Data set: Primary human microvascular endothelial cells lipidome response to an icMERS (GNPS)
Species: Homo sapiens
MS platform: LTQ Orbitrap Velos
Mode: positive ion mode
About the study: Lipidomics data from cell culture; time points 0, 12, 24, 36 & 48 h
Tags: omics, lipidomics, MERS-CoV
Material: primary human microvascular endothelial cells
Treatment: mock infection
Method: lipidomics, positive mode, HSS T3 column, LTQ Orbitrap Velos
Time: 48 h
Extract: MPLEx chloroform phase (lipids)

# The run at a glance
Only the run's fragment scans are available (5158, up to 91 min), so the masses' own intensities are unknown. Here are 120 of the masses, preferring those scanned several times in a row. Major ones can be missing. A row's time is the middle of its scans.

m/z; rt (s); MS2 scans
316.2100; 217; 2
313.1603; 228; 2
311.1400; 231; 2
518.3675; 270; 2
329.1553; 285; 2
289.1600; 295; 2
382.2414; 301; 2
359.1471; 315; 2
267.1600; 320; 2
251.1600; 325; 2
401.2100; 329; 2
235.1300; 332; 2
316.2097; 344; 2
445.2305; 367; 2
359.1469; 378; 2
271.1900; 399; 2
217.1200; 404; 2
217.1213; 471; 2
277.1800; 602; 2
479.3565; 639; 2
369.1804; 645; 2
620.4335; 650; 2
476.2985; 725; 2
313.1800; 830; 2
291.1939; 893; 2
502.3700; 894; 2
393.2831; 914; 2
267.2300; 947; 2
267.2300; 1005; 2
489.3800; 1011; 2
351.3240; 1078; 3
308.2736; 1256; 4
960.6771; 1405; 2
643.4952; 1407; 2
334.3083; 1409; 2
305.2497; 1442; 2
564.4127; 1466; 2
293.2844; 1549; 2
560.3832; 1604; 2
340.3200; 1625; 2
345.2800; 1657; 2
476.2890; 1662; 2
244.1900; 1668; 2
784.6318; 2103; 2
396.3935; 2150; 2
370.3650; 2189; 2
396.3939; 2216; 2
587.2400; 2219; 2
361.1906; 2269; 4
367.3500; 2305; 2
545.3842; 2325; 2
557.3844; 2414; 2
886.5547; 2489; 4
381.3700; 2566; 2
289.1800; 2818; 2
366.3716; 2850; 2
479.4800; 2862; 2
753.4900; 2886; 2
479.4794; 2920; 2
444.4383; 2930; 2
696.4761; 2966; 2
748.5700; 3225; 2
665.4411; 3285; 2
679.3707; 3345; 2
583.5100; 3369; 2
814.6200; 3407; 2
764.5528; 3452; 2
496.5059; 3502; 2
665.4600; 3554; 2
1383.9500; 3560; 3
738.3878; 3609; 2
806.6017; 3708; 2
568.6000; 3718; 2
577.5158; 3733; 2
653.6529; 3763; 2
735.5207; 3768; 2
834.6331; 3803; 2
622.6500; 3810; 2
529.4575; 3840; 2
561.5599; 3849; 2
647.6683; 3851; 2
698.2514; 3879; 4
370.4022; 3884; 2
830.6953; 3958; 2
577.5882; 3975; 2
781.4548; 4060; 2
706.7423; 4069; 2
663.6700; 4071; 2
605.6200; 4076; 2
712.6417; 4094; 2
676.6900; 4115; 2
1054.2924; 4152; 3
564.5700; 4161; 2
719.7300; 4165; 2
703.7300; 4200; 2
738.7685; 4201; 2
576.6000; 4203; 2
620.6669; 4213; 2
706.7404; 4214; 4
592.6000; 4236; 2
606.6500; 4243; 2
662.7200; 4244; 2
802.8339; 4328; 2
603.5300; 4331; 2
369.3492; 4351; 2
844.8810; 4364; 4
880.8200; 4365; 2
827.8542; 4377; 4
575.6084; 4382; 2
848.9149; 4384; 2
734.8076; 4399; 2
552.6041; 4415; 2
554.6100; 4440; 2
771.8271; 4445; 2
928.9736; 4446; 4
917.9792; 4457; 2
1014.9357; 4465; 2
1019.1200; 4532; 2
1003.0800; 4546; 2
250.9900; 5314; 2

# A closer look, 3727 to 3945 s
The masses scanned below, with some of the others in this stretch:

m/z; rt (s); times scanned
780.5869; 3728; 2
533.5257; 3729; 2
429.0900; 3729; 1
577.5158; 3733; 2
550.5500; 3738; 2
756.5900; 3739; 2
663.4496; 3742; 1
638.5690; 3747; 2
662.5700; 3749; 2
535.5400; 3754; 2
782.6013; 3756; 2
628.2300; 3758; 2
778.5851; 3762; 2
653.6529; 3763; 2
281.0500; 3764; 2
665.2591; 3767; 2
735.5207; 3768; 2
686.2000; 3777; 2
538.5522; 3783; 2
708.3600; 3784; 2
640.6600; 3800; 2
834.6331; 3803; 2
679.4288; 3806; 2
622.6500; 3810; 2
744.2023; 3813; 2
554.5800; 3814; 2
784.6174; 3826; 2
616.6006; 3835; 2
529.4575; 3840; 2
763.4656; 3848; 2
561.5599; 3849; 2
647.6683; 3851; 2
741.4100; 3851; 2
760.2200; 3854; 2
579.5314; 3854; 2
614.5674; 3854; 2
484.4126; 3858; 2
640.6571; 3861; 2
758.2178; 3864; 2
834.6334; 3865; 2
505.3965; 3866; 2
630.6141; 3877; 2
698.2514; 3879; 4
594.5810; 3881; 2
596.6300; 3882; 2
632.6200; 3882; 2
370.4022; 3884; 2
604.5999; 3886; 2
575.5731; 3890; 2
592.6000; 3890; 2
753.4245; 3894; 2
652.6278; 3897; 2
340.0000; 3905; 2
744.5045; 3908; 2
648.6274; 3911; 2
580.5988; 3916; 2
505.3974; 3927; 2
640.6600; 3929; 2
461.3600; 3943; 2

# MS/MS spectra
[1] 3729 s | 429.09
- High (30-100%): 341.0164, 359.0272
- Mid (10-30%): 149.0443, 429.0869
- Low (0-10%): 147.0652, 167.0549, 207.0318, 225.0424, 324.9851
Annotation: Reads as siloxane background ion. (p = 0.95)

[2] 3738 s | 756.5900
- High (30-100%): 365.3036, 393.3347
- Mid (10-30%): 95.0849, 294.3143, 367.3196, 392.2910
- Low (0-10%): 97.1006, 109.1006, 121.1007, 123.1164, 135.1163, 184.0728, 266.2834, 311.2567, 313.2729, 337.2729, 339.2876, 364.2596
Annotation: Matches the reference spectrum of PE O-38:3: C43H82NO7P, ion [M+H]+. Only the total of carbons and double bonds is known. (ether phosphatidylethanolamine).
Peak assignments:
95.0849 C7H11+
97.1006 C7H13+
109.1006 C8H13+
121.1007 C9H13+
123.1164 C9H15+
135.1163 C10H15+
294.3143 C20H40N+
337.2729 C21H37O3+
339.2876 C21H39O3+
364.2596 C18H39NO4P+
365.3036 C23H41O3+
367.3196 C23H43O3+
393.3347 C25H45O3+

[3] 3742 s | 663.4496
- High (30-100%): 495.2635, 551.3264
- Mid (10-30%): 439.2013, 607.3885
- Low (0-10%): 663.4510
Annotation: Level 2: Tris(2,4-di-tert-butylphenyl)phosphate | C42H63O4P | [M+H]+ | O(c1ccc(C(C)(C)C)cc1C(C)(C)C)P(=O)(Oc1ccc(C(C)(C)C)cc1C(C)(C)C)Oc1ccc(C(C)(C)C)cc1C(C)(C)C. Belongs to Organic acids and derivatives / Organic phosphoric acids and derivatives.
Peak assignments:
439.2013 C26H32O4P+
495.2635 C30H40O4P+
551.3264 C34H48O4P+
607.3885 C38H56O4P+ (C4H8 lost)
663.4510 precursor

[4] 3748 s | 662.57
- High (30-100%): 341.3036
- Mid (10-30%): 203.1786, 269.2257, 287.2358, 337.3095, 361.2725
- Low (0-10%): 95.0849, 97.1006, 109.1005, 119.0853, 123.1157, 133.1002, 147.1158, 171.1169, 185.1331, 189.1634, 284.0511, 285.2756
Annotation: DG 18:0_20:4, C41H72O5, [M+NH4]+ (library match). Chain lengths come from the fragments; sn-positions and double-bond positions are open. Compound class: diacylglycerol.
Peak assignments:
95.0849 C7H11+
97.1006 C7H13+
109.1005 C8H13+
119.0853 C9H11+
123.1157 C9H15+
133.1002 C10H13+
147.1158 C11H15+
171.1169 C13H15+
189.1634 C14H21+
203.1786 C15H23+
269.2257 C20H29+
287.2358 C20H31O+
341.3036 C21H41O3+
361.2725 C23H37O3+

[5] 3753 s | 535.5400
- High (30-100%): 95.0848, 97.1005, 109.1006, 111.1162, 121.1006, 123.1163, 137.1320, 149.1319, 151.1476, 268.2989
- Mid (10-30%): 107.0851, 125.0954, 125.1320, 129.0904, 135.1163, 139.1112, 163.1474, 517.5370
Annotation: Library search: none. Formula: undetermined. By mass alone: 163.1474 C12H19+, 151.1476 C11H19+, 149.1319 C11H17+, 137.1320 C10H17+, 135.1163 C10H15+, 125.1320 C9H17+, 123.1163 C9H15+, 121.1006 C9H13+, 111.1162 C8H15+, 109.1006 C8H13+, 107.0851 C8H11+, 97.1005 C7H13+, 95.0848 C7H11+.

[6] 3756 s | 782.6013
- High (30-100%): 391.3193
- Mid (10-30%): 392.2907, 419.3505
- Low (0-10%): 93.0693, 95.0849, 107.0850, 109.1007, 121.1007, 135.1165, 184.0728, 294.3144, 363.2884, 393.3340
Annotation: C45H84NO7P, [M+H]+: PE O-40:4 or an isomer (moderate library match). Only the total of carbons and double bonds is known. Belongs to ether phosphatidylethanolamine.
Peak assignments:
93.0693 C7H9+
95.0849 C7H11+
107.0850 C8H11+
109.1007 C8H13+
121.1007 C9H13+
135.1165 C10H15+
294.3144 C20H40N+
391.3193 C25H43O3+

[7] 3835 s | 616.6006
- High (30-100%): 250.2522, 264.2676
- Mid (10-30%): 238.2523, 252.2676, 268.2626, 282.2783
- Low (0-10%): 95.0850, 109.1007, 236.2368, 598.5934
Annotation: ceramide; Cer 41:2;O2; C41H79NO3; [M+H-H2O]+. Sum composition; the individual chains are not resolved.
Peak assignments:
238.2523 C16H32N+
250.2522 C17H32N+
252.2676 C17H34N+
264.2676 C18H34N+
268.2626 C17H34NO+
282.2783 C18H36NO+

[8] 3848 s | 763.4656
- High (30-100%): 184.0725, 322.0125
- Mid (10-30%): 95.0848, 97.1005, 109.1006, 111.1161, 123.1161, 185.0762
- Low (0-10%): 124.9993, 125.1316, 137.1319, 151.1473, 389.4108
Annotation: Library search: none. Formula: undetermined. By mass alone: 137.1319 C10H17+, 123.1161 C9H15+, 111.1161 C8H15+, 109.1006 C8H13+, 97.1005 C7H13+, 95.0848 C7H11+.

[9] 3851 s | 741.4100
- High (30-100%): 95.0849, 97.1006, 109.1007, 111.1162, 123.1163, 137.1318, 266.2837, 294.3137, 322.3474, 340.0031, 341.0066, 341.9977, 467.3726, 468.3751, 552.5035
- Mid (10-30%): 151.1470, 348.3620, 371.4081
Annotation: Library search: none. Formula: undetermined. By mass alone: 151.1470 C11H19+, 137.1318 C10H17+, 123.1163 C9H15+, 111.1162 C8H15+, 109.1007 C8H13+, 97.1006 C7H13+, 95.0849 C7H11+.

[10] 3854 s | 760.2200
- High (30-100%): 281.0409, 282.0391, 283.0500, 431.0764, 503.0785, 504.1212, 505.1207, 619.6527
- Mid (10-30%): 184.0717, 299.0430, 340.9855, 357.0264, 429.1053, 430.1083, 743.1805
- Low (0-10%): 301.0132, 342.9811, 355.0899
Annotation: Reads as siloxane background ion. A better scan would help confirm this. (p = 0.93)

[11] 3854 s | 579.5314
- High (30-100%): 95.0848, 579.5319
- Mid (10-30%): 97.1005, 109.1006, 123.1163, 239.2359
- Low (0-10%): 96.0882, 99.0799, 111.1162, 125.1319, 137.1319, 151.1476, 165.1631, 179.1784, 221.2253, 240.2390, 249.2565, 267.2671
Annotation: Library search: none. Formula: undetermined. By mass alone: 165.1631 C12H21+, 151.1476 C11H19+, 137.1319 C10H17+, 125.1319 C9H17+, 123.1163 C9H15+, 111.1162 C8H15+, 109.1006 C8H13+, 97.1005 C7H13+, 95.0848 C7H11+.

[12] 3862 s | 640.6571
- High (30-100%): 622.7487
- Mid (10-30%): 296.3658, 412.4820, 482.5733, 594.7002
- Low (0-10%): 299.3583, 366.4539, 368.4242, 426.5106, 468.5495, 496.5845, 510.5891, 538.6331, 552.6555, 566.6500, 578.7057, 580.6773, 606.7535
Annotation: Reads as inorganic or metal-containing ion. (p = 0.65)

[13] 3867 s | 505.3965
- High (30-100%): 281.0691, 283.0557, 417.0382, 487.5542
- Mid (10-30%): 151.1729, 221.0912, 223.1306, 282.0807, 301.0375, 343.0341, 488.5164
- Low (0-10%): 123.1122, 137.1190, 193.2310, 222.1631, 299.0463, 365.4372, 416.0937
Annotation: Reads as siloxane background ion. A better scan would help confirm this. (p = 0.93)

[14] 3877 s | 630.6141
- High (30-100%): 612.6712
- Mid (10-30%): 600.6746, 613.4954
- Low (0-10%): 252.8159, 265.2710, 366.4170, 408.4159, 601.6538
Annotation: Reads as inorganic or metal-containing ion. (p = 0.80)

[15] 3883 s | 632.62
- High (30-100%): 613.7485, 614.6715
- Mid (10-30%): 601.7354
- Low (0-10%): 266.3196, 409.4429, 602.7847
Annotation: Reads as inorganic or metal-containing ion. (p = 0.65)

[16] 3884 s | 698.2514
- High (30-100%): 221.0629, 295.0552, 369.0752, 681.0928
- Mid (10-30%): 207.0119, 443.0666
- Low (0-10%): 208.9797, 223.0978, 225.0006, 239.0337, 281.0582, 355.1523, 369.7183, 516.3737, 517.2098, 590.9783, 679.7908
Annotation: Reads as siloxane background ion. A better scan would help confirm this. (p = 0.93)

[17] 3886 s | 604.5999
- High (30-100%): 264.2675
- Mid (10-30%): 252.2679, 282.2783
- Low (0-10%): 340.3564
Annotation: Fragments are those of a ceramide. Mass fits Cer 18:1;O2/22:0, C40H79NO3, as [M+H-H2O]+. Double-bond positions are not determined.
Peak assignments:
252.2679 C17H34N+
264.2675 C18H34N+
282.2783 C18H36NO+

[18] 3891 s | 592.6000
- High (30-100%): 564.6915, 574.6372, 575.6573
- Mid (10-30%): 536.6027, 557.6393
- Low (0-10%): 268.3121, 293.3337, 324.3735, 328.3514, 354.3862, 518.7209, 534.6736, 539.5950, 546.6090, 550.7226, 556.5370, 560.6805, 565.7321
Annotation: Reads as inorganic or metal-containing ion. (p = 0.65)

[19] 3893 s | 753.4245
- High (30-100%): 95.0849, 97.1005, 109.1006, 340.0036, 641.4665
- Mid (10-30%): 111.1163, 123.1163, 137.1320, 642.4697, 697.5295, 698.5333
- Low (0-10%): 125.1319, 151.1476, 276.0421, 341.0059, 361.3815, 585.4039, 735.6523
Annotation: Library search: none. Formula: undetermined. By mass alone: 151.1476 C11H19+, 137.1320 C10H17+, 125.1319 C9H17+, 123.1163 C9H15+, 111.1163 C8H15+, 109.1006 C8H13+, 97.1005 C7H13+, 95.0849 C7H11+.

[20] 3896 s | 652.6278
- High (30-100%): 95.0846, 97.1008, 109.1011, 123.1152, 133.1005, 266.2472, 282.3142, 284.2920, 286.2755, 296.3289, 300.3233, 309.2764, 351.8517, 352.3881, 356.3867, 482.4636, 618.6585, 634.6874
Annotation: Reads as inorganic or metal-containing ion. A better scan would help confirm this. (p = 0.70)

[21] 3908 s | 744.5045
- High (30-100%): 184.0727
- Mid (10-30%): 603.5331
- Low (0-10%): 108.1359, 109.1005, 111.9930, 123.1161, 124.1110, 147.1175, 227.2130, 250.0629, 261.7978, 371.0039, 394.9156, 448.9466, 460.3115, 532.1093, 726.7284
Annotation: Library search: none. Formula: undetermined. By mass alone: 123.1161 C9H15+, 109.1005 C8H13+.

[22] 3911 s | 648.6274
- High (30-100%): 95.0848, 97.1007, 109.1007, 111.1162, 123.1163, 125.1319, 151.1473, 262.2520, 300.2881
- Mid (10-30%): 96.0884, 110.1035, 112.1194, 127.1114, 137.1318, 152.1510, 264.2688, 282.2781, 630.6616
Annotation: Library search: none. Formula: undetermined. By mass alone: 151.1473 C11H19+, 137.1318 C10H17+, 127.1114 C8H15O+, 125.1319 C9H17+, 123.1163 C9H15+, 111.1162 C8H15+, 109.1007 C8H13+, 97.1007 C7H13+, 95.0848 C7H11+.

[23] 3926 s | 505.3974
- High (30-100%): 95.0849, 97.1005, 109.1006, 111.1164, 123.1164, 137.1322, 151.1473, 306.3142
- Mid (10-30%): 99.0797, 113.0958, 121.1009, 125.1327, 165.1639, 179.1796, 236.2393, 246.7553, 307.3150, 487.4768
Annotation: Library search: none. Formula: undetermined. By mass alone: 165.1639 C12H21+, 151.1473 C11H19+, 137.1322 C10H17+, 125.1327 C9H17+, 123.1164 C9H15+, 121.1009 C9H13+, 113.0958 C7H13O+, 111.1164 C8H15+, 109.1006 C8H13+, 97.1005 C7H13+, 95.0849 C7H11+.

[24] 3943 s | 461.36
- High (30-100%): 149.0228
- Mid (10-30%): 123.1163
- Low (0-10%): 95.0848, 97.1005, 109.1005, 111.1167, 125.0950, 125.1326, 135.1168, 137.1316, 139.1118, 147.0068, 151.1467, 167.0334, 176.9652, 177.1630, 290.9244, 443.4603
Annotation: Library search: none. Formula: undetermined. By mass alone: 123.1163 C9H15+, 109.1005 C8H13+, 97.1005 C7H13+, 95.0848 C7H11+.

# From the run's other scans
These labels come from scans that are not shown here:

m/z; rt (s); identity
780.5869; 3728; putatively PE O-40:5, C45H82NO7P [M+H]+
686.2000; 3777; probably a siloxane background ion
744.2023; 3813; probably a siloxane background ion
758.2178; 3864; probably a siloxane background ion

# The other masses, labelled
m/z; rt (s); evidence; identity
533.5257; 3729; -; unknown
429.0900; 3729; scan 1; probably a siloxane background ion
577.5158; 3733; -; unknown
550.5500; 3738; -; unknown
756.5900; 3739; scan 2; putatively PE O-38:3, C43H82NO7P [M+H]+
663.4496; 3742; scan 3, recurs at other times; putatively Tris(2,4-di-tert-butylphenyl)phosphate, C42H63O4P [M+H]+, usually a lab contaminant (perhaps background, or a peak's tail)
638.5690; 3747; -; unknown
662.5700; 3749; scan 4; putatively DG 18:0_20:4, C41H72O5 [M+NH4]+
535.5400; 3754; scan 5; unknown
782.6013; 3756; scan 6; tentatively PE O-40:4 or an isomer, C45H84NO7P [M+H]+
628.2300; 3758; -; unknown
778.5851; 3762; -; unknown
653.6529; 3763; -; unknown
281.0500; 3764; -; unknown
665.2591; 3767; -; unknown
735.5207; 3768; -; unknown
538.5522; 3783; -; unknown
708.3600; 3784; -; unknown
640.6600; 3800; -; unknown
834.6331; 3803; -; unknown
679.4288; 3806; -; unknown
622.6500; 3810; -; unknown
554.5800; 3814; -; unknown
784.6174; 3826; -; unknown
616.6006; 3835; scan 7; Cer 41:2;O2, C41H79NO3 [M+H-H2O]+
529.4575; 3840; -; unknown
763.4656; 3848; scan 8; unknown
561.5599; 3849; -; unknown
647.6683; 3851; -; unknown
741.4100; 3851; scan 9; unknown
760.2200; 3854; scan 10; probably a siloxane background ion
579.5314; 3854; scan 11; unknown
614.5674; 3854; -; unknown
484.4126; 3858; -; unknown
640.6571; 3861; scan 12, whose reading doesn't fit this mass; unknown
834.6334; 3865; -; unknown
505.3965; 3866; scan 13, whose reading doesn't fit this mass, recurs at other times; unknown (perhaps background, or a peak's tail)
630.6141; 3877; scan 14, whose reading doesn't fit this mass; unknown
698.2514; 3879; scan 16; probably a siloxane background ion
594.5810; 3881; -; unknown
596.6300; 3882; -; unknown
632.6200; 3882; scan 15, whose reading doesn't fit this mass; unknown
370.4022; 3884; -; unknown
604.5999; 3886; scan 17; Cer 18:1;O2/22:0, C40H79NO3 [M+H-H2O]+
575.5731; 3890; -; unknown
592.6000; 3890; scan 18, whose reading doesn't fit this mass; unknown
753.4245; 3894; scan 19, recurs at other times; unknown (perhaps background, or a peak's tail)
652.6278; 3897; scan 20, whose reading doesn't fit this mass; unknown
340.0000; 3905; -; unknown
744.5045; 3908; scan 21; unknown
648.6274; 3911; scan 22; unknown
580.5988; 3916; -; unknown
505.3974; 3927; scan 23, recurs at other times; unknown (perhaps background, or a peak's tail)
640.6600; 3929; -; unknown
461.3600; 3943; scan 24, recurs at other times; unknown (perhaps background, or a peak's tail)